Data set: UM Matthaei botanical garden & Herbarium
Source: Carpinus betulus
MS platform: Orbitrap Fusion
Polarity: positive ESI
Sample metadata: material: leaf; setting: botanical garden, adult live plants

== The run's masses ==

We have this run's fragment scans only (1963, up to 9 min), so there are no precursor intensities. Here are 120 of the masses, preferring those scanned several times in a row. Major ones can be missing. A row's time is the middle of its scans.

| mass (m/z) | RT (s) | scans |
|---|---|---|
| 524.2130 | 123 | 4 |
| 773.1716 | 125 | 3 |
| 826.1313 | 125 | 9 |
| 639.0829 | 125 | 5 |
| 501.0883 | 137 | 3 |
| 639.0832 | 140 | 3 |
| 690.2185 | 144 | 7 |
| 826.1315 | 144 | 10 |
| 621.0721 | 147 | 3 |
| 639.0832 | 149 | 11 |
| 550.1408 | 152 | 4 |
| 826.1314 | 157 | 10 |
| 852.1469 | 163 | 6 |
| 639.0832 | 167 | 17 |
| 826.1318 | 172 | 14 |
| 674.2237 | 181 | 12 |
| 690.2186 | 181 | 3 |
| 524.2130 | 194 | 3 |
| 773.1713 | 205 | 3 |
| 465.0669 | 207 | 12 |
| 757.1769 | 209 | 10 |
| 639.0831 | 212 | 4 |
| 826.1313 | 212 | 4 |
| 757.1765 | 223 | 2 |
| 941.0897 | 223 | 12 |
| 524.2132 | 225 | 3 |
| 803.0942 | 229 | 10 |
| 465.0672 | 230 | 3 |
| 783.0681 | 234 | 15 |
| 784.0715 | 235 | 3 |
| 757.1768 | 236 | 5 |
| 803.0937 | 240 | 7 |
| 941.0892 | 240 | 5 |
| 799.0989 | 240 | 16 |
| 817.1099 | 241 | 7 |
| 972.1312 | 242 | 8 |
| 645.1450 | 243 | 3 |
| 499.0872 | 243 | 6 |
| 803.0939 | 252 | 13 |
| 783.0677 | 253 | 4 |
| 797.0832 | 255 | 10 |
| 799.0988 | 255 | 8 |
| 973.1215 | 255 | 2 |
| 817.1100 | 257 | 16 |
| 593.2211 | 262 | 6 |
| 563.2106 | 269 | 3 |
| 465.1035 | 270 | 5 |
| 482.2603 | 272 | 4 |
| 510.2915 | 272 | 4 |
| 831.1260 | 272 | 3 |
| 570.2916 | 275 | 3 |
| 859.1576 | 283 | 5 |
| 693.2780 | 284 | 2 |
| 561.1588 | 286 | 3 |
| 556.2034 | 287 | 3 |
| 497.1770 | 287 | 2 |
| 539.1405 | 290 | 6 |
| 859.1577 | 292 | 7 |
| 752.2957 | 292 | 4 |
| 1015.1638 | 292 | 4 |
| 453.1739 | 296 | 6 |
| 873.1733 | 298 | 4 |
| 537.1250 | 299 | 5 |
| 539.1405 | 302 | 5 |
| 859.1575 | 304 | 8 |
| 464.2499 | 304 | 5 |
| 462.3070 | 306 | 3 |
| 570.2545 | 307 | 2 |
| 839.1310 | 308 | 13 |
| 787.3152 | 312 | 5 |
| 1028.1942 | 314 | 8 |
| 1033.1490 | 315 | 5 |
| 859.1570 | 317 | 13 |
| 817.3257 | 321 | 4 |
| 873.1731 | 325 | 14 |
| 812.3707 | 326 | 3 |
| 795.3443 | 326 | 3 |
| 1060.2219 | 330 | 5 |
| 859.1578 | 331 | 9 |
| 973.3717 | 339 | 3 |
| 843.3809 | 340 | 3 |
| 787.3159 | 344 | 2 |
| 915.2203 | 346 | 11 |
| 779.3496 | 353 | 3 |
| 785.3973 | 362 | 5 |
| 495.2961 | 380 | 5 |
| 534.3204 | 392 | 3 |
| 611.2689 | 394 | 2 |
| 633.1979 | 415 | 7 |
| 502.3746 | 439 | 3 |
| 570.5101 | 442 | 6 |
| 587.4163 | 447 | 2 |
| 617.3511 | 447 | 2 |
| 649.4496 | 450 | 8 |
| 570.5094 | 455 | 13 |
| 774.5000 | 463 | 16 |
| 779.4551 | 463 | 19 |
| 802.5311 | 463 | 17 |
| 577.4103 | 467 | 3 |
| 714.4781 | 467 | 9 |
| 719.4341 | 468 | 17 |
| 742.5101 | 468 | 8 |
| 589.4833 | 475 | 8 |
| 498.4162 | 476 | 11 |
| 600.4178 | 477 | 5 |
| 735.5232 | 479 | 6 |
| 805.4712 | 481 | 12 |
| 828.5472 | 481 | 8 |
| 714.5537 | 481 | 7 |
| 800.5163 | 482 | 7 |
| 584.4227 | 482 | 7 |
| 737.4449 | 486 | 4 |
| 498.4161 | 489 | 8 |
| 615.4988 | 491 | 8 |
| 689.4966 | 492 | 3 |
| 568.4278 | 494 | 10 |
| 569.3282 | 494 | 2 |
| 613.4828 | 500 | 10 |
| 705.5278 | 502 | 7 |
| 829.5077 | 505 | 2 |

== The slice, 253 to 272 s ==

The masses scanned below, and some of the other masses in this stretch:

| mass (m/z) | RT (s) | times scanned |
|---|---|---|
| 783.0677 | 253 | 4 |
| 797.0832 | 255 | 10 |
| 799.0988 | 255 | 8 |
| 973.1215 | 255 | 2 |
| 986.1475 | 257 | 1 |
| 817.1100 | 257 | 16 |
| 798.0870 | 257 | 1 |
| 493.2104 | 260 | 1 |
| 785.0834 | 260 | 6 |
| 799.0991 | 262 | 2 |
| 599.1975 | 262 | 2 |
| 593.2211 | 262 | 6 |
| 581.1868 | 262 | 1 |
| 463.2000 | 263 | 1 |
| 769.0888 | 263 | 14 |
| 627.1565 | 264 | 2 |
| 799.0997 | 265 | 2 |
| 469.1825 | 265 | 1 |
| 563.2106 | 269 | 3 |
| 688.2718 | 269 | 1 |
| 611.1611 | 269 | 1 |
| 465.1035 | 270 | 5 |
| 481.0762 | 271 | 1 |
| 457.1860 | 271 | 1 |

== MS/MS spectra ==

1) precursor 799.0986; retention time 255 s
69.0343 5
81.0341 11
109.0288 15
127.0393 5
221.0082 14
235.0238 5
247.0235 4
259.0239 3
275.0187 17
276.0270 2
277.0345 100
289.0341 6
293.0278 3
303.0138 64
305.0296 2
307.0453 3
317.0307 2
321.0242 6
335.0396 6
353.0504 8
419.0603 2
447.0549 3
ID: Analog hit: Pedunculagin | O=CC1OC(=O)c2cc(O)c(O)c(O)c2-c2c(cc(O)c(O)c2O)C(=O)OC1C1OC(=O)c2cc(O)c(O)c(O)c2-c2c(cc(O)c(O)c2O)C(=O)OCC1O | [M+H]+ | delta +14.0157 | +CH2. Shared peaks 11, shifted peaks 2. Ion C35H27O22+, neutral C35H26O22. Treat the relationship as a lead only.
Assigned peaks: 69.0343 C4H5O+; 81.0341 C5H5O+; 247.0235 C12H7O6+; 259.0239 C13H7O6+; 275.0187 C13H7O7+; 277.0345 C13H9O7+; 289.0341 C14H9O7+; 317.0307 C15H9O8+; 321.0242 C14H9O9+; 335.0396 C15H11O9+; 447.0549 C20H15O12+

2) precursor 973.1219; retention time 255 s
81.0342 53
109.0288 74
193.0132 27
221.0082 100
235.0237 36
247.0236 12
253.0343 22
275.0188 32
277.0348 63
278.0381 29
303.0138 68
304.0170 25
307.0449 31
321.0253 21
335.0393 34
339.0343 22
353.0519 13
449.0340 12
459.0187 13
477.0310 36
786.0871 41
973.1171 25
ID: C41H33O28+; most likely C41H32O28 as [M+H]+. No structure assigned.
Assigned peaks: 81.0342 C5H5O+; 109.0288 C6H5O2+; 193.0132 C9H5O5+; 235.0237 C11H7O6+; 247.0236 C12H7O6+; 253.0343 C11H9O7+; 275.0188 C13H7O7+; 277.0348 C13H9O7+; 307.0449 C14H11O8+; 321.0253 C14H9O9+; 335.0393 C15H11O9+; 339.0343 C14H11O10+; 353.0519 C15H13O10+; 449.0340 C19H13O13+; 459.0187 C20H11O13+; 477.0310 C20H13O14+; 973.1171 C41H33O28+ precursor

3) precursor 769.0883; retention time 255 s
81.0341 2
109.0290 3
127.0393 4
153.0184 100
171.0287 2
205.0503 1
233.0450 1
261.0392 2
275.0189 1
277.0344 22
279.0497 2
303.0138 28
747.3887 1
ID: Composition C34H25O21+; not identified further.
Assigned peaks: 153.0184 C7H5O4+; 277.0344 C13H9O7+

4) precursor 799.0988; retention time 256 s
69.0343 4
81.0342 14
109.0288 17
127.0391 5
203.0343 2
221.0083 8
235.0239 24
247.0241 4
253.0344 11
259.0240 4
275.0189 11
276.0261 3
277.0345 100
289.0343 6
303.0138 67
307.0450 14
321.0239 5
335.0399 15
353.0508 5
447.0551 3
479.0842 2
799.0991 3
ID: Composition C35H27O22+; not identified further.
Assigned peaks: 69.0343 C4H5O+; 81.0342 C5H5O+; 109.0288 C6H5O2+; 235.0239 C11H7O6+; 247.0241 C12H7O6+; 253.0344 C11H9O7+; 259.0240 C13H7O6+; 275.0189 C13H7O7+; 277.0345 C13H9O7+; 289.0343 C14H9O7+; 307.0450 C14H11O8+; 321.0239 C14H9O9+; 335.0399 C15H11O9+; 353.0508 C15H13O10+; 799.0991 C35H27O22+ precursor

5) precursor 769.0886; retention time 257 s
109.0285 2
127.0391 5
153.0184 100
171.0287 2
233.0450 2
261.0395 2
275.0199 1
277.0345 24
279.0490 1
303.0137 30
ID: Composition C34H25O21+; not identified further.
Assigned peaks: 153.0184 C7H5O4+; 277.0345 C13H9O7+

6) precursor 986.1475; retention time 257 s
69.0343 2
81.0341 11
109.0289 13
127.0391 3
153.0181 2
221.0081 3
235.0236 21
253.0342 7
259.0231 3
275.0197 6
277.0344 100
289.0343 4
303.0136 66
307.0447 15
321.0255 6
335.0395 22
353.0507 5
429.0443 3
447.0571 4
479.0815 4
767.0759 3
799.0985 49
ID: Tentatively COC(=O)CC1C(=O)OC2C3COC(=O)c4cc(O)c(O)c(O)c4-c4c(cc(O)c(O)c4O)C(=O)OC2C(OC(=O)c2cc(O)c(O)c4c2C1C(O)C(=O)O4)C(OC(=O)c1cc(O)c(O)c(O)c1)O3 or a related isomer (C42H32O27, [M+NH4]+). Likely class: Tannins.
Candidates for C42H32O27 [M+NH4]+, with the chance of each: COC(=O)CC1C(=O)OC2C3COC(=O)c4cc(O)c(O)c(O)c4-c4c(cc(O)c(O)c4O)C(=O)OC2C(OC(=O)c2cc(O)c(O)c4c2C1C(O)C(=O)O4)C(OC(=O)c1cc(O)c(O)c(O)c1)O3 (0.32); C=C1OC(C(=O)O)C(C(=CC(=O)O)C(=O)OC2C3COC(=O)c4cc(O)c(O)c(O)c4-c4c(cc(O)c(O)c4O)C(=O)OC2C(O)C(OC(=O)c2cc(O)c(O)c(O)c2)O3)c2c1cc(O)c(O)c2O (0.06); O=COCC1C(=O)OC2C3COC(=O)c4cc(O)c(O)c(O)c4-c4c(cc(O)c(O)c4O)C(=O)COC2C(OC(=O)c2cc(O)c(O)c4c2C1C(O)C(=O)O4)C(OC(=O)c1cc(O)c(O)c(O)c1)O3 (0.04); something else (0.58)
Assigned peaks: 81.0341 C5H5O+; 109.0289 C6H5O2+; 235.0236 C11H7O6+; 253.0342 C11H9O7+; 275.0197 C13H7O7+; 277.0344 C13H9O7+; 307.0447 C14H11O8+; 321.0255 C14H9O9+; 335.0395 C15H11O9+; 353.0507 C15H13O10+; 447.0571 C20H15O12+; 799.0985 C35H27O22+

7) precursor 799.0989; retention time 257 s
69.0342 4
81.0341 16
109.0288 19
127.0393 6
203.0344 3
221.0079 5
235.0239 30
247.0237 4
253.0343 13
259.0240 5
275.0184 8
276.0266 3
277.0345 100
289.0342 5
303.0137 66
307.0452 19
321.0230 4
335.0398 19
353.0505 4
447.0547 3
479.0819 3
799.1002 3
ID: Composition C35H27O22+; not identified further. Likely class: Tannins.
Assigned peaks: 69.0342 C4H5O+; 81.0341 C5H5O+; 109.0288 C6H5O2+; 235.0239 C11H7O6+; 247.0237 C12H7O6+; 253.0343 C11H9O7+; 259.0240 C13H7O6+; 275.0184 C13H7O7+; 277.0345 C13H9O7+; 289.0342 C14H9O7+; 307.0452 C14H11O8+; 321.0230 C14H9O9+; 335.0398 C15H11O9+; 799.1002 C35H27O22+ precursor

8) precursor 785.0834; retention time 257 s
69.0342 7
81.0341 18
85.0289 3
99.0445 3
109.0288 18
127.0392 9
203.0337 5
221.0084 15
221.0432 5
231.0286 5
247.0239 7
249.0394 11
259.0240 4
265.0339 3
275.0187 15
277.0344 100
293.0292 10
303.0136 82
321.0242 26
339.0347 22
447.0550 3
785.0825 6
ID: Composition C34H25O22+; not identified further.
Assigned peaks: 69.0342 C4H5O+; 81.0341 C5H5O+; 109.0288 C6H5O2+; 203.0337 C11H7O4+; 231.0286 C12H7O5+; 247.0239 C12H7O6+; 249.0394 C12H9O6+; 275.0187 C13H7O7+; 277.0344 C13H9O7+; 293.0292 C13H9O8+; 321.0242 C14H9O9+; 339.0347 C14H11O10+; 785.0825 C34H25O22+ precursor

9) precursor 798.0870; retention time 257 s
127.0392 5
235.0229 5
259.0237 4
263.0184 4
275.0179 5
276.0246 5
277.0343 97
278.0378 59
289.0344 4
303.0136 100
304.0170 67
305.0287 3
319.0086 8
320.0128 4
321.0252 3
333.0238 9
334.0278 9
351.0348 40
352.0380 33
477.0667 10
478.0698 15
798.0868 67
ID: Tentative composition C35H25O22+. Likely class: Tannins. What was isolated is the M+1 isotope of that ion.

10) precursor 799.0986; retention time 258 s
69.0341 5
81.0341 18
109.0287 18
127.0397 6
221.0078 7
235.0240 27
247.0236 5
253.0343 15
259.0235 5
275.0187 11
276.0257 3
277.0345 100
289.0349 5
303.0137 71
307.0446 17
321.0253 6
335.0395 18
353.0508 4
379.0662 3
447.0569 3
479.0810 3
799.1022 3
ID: Composition C35H27O22+; not identified further.
Assigned peaks: 69.0341 C4H5O+; 81.0341 C5H5O+; 109.0287 C6H5O2+; 235.0240 C11H7O6+; 247.0236 C12H7O6+; 253.0343 C11H9O7+; 259.0235 C13H7O6+; 275.0187 C13H7O7+; 277.0345 C13H9O7+; 289.0349 C14H9O7+; 307.0446 C14H11O8+; 321.0253 C14H9O9+; 335.0395 C15H11O9+; 353.0508 C15H13O10+; 799.1022 C35H27O22+ precursor

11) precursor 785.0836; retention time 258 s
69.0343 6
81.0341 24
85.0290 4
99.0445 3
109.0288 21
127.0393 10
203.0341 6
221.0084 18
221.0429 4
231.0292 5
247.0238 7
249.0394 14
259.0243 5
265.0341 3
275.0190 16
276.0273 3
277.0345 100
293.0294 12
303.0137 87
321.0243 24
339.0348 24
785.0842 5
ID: Composition C34H25O22+; not identified further. Likely class: Tannins.
Assigned peaks: 69.0343 C4H5O+; 81.0341 C5H5O+; 109.0288 C6H5O2+; 203.0341 C11H7O4+; 231.0292 C12H7O5+; 247.0238 C12H7O6+; 249.0394 C12H9O6+; 259.0243 C13H7O6+; 275.0190 C13H7O7+; 277.0345 C13H9O7+; 293.0294 C13H9O8+; 321.0243 C14H9O9+; 339.0348 C14H11O10+; 785.0842 C34H25O22+ precursor

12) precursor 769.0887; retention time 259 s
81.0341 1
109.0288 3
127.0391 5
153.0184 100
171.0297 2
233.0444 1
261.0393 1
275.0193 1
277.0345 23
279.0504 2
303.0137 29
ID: Composition C34H25O21+; not identified further.
Assigned peaks: 153.0184 C7H5O4+; 277.0345 C13H9O7+

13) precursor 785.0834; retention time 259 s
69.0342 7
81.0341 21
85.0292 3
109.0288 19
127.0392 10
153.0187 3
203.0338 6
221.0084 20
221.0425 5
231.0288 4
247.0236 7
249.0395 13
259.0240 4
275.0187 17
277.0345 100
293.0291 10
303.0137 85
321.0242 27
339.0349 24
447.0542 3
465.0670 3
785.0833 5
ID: Composition C34H25O22+; not identified further. Likely class: Tannins.
Assigned peaks: 69.0342 C4H5O+; 81.0341 C5H5O+; 109.0288 C6H5O2+; 203.0338 C11H7O4+; 231.0288 C12H7O5+; 247.0236 C12H7O6+; 249.0395 C12H9O6+; 259.0240 C13H7O6+; 275.0187 C13H7O7+; 277.0345 C13H9O7+; 293.0291 C13H9O8+; 321.0242 C14H9O9+; 339.0349 C14H11O10+; 785.0833 C34H25O22+ precursor

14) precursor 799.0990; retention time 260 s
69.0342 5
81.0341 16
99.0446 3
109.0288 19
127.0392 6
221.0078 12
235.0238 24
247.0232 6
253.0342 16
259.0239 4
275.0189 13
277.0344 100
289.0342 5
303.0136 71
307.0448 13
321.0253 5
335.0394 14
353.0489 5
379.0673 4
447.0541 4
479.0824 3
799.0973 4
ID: Composition C35H27O22+; not identified further.
Assigned peaks: 69.0342 C4H5O+; 81.0341 C5H5O+; 109.0288 C6H5O2+; 235.0238 C11H7O6+; 247.0232 C12H7O6+; 253.0342 C11H9O7+; 259.0239 C13H7O6+; 275.0189 C13H7O7+; 277.0344 C13H9O7+; 289.0342 C14H9O7+; 307.0448 C14H11O8+; 321.0253 C14H9O9+; 335.0394 C15H11O9+; 353.0489 C15H13O10+; 799.0973 C35H27O22+ precursor

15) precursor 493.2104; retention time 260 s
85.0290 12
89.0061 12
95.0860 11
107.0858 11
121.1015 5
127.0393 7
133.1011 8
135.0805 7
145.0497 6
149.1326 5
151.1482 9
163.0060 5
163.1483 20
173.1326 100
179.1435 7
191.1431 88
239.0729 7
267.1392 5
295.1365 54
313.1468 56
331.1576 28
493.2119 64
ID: Neutral losses: C6H10O5 to 331.1576, C6H12O6 to 313.1468. Formula candidates: C22H37O10S+ 0.82. If C22H37O10S+: assigned ions: 331.1576 C16H27O5S+, 313.1468 C16H25O4S+, 295.1365 C16H23O3S+, 267.1392 C18H19O2+, 239.0729 C12H15O3S+, 191.1431 C13H19O+, 179.1435 C12H19O+, 173.1326 C13H17+, 163.1483 C12H19+, 163.0060 C5H7O4S+, 151.1482 C11H19+, 149.1326 C11H17+, 145.0497 C6H9O4+, 135.0805 C9H11O+, 133.1011 C10H13+, 121.1015 C9H13+, 107.0858 C8H11+, 95.0860 C7H11+, 89.0061 C3H5OS+, 85.0290 C4H5O2+.

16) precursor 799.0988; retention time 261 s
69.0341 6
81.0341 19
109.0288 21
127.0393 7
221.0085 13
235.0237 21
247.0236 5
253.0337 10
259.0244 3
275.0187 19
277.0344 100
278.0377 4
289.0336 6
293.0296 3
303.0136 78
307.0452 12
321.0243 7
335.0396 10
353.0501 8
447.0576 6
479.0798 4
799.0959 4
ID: C35H27O22+; most likely C35H26O22 as [M+H]+. No structure assigned.
Assigned peaks: 69.0341 C4H5O+; 81.0341 C5H5O+; 109.0288 C6H5O2+; 235.0237 C11H7O6+; 247.0236 C12H7O6+; 253.0337 C11H9O7+; 275.0187 C13H7O7+; 277.0344 C13H9O7+; 289.0336 C14H9O7+; 307.0452 C14H11O8+; 321.0243 C14H9O9+; 335.0396 C15H11O9+; 353.0501 C15H13O10+; 447.0576 C20H15O12+; 799.0959 C35H27O22+ precursor

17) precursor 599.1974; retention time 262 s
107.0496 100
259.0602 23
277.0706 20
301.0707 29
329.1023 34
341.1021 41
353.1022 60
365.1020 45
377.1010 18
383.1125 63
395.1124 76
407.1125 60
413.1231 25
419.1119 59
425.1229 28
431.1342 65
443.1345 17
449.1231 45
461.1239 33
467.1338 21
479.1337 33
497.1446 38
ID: [M+H]+ of C27H34O15, probably Phloretin + C-Hex, C-Hex, O=C(CCc1ccc(O)cc1)c1c(O)c(C2OC(CO)C(O)C(O)C2O)c(O)c(C2OC(CO)C(O)C(O)C2O)c1O.
Candidates for C27H34O15 [M+H]+, with the chance of each: Phloretin + C-Hex, C-Hex, O=C(CCc1ccc(O)cc1)c1c(O)c(C2OC(CO)C(O)C(O)C2O)c(O)c(C2OC(CO)C(O)C(O)C2O)c1O (0.75); O=C(CCc1cc(C2OC(CO)C(O)C(O)C2O)c(O)c(C2OC(CO)C(O)C(O)C2O)c1)c1c(O)cc(O)cc1O (0.04); something else (0.21)
Assigned peaks: 107.0496 C7H7O+ hydroxybenzyl; 259.0602 C14H11O5+; 277.0706 C14H13O6+; 301.0707 C16H13O6+; 329.1023 C18H17O6+; 341.1021 C19H17O6+; 419.1119 C24H19O7+; 431.1342 C22H23O9+; 449.1231 C25H21O8+; 467.1338 C25H23O9+; 479.1337 C26H23O9+; 497.1446 C26H25O10+

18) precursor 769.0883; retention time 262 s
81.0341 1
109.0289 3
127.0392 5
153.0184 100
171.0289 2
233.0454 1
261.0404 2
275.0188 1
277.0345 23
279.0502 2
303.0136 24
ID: Composition C34H25O21+; not identified further.
Assigned peaks: 153.0184 C7H5O4+; 277.0345 C13H9O7+

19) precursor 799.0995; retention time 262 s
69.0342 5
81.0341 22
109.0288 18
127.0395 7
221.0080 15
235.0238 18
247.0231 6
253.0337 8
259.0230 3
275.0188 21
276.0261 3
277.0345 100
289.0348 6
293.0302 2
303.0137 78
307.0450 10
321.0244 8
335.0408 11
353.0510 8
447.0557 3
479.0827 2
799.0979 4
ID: C35H27O22+; most likely C35H26O22 as [M+H]+. No structure assigned.
Assigned peaks: 69.0342 C4H5O+; 81.0341 C5H5O+; 109.0288 C6H5O2+; 235.0238 C11H7O6+; 247.0231 C12H7O6+; 253.0337 C11H9O7+; 275.0188 C13H7O7+; 277.0345 C13H9O7+; 289.0348 C14H9O7+; 307.0450 C14H11O8+; 321.0244 C14H9O9+; 335.0408 C15H11O9+; 353.0510 C15H13O10+; 799.0979 C35H27O22+ precursor

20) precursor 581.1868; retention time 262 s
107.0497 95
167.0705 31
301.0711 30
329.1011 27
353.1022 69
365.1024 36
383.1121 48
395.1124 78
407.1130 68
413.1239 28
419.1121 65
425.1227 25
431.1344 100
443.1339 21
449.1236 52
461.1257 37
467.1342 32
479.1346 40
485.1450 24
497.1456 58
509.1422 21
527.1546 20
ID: Elutes with scan 17, and together they fit one molecule, C27H34O15, as [M+H]+ there and [M+H-H2O]+ here. So this ion is probably C27H33O14+.
Candidates for C27H34O15 [M+H-H2O]+, with the chance of each: Phloretin + C-Hex, C-Hex, O=C(CCc1ccc(O)cc1)c1c(O)c(C2OC(CO)C(O)C(O)C2O)c(O)c(C2OC(CO)C(O)C(O)C2O)c1O (0.10); something else (0.90)
Assigned peaks: 107.0497 C7H7O+; 167.0705 C9H11O3+; 301.0711 C16H13O6+; 329.1011 C18H17O6+; 353.1022 C20H17O6+; 383.1121 C21H19O7+; 413.1239 C22H21O8+; 419.1121 C24H19O7+; 431.1344 C22H23O9+; 443.1339 C23H23O9+; 449.1236 C25H21O8+; 461.1257 C26H21O8+; 467.1342 C25H23O9+; 479.1346 C26H23O9+; 485.1450 C25H25O10+; 497.1456 C26H25O10+; 509.1422 C27H25O10+; 527.1546 C27H27O11+ (loss of 3 H2O)

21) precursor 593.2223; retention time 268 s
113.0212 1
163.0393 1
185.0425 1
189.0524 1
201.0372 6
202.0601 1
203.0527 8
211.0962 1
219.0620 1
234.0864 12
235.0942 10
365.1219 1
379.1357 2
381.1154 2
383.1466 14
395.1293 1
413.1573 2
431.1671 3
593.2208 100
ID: Tentatively Rourinoside, COc1cc(C(OC2OC(CO)C(O)C(O)C2O)C(CO)Oc2c(OC)cc(CCCO)cc2OC)ccc1O or a related isomer (C27H38O13, [M+Na]+). Likely class: Lignan glycosides.
Candidates for C27H38O13 [M+Na]+, with the chance of each: Rourinoside, COc1cc(C(OC2OC(CO)C(O)C(O)C2O)C(CO)Oc2c(OC)cc(CCCO)cc2OC)ccc1O (0.42); something else (0.58)
Assigned peaks: 113.0212 C3H6NaO3+; 163.0393 C9H7O3+; 185.0425 C6H10NaO5+; 201.0372 C6H10NaO6+; 203.0527 C6H12NaO6+; 211.0962 C11H15O4+; 219.0620 C10H12NaO4+; 234.0864 C11H15NaO4+•; 235.0942 C11H16NaO4+; 379.1357 C17H24NaO8+; 381.1154 C16H22NaO9+; 383.1466 C20H24NaO6+; 413.1573 C21H26NaO7+; 431.1671 C21H28NaO8+; 593.2208 C27H38NaO13+ precursor

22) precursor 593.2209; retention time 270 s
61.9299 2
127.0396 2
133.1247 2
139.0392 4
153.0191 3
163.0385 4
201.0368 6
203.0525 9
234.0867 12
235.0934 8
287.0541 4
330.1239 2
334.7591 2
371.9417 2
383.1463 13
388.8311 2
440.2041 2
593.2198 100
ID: Tentatively Rourinoside, COc1cc(C(OC2OC(CO)C(O)C(O)C2O)C(CO)Oc2c(OC)cc(CCCO)cc2OC)ccc1O or a related isomer (C27H38O13, [M+Na]+).
Candidates for C27H38O13 [M+Na]+, with the chance of each: Rourinoside, COc1cc(C(OC2OC(CO)C(O)C(O)C2O)C(CO)Oc2c(OC)cc(CCCO)cc2OC)ccc1O (0.42); something else (0.58)
Assigned peaks: 139.0392 C7H7O3+; 153.0191 C7H5O4+; 163.0385 C9H7O3+; 201.0368 C6H10NaO6+; 203.0525 C6H12NaO6+; 234.0867 C11H15NaO4+•; 235.0934 C11H16NaO4+; 383.1463 C20H24NaO6+; 593.2198 C27H38NaO13+ precursor

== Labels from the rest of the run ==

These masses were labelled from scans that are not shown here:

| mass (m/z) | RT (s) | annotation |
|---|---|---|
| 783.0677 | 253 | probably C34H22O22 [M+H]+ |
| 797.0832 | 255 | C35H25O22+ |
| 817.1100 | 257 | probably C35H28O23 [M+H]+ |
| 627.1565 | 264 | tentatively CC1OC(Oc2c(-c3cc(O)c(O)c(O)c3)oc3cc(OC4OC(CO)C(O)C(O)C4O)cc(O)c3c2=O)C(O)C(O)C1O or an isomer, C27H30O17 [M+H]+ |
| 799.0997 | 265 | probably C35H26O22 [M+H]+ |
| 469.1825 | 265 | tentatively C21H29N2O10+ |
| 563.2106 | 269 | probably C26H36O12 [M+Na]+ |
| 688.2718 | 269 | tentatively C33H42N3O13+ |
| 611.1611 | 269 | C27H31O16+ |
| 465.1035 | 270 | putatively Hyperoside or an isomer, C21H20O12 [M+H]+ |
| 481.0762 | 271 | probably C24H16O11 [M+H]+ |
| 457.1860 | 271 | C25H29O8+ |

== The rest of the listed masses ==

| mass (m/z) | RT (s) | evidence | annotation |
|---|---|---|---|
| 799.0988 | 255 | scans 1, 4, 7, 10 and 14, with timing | probably [M+H-H2O]+ of the molecule that gives 817.1100 (C35H28O23) |
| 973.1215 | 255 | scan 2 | probably C41H32O28 [M+H]+ |
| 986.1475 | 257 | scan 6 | tentatively COC(=O)CC1C(=O)OC2C3COC(=O)c4cc(O)c(O)c(O)c4-c4c(cc(O)c(O)c4O)C(=O)OC2C(OC(=O)c2cc(O)c(O)c4c2C1C(O)C(=O)O4)C(OC(=O)c1cc(O)c(O)c(O)c1)O3 or an isomer, C42H32O27 [M+NH4]+ |
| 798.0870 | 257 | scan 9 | perhaps an isotope peak of C35H25O22+ |
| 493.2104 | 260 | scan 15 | unlabelled |
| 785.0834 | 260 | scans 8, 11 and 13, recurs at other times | C34H25O22+ (perhaps background, or a peak's tail) |
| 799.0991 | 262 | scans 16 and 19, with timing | probably [M+H-H2O]+ of the molecule that gives 817.1100 (C35H28O23) |
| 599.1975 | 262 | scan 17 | likely Phloretin + C-Hex, C-Hex, C27H34O15 [M+H]+ |
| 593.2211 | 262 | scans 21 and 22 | tentatively Rourinoside or an isomer, C27H38O13 [M+Na]+ |
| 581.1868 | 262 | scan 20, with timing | probably [M+H-H2O]+ of the molecule that gives 599.1975 (likely Phloretin + C-Hex, C-Hex) |
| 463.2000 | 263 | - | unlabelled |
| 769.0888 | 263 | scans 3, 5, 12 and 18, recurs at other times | C34H25O21+ (perhaps background, or a peak's tail) |

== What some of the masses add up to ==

- At 257 s, 3 masses probably come from one molecule, C35H28O23: 817.1100 [M+H]+, 799.0988 [M+H-H2O]+ and 799.0991 [M+H-H2O]+.
- At 262 s, 2 masses probably come from one molecule, likely Phloretin + C-Hex, C-Hex (C27H34O15): 599.1975 [M+H]+ and 581.1868 [M+H-H2O]+.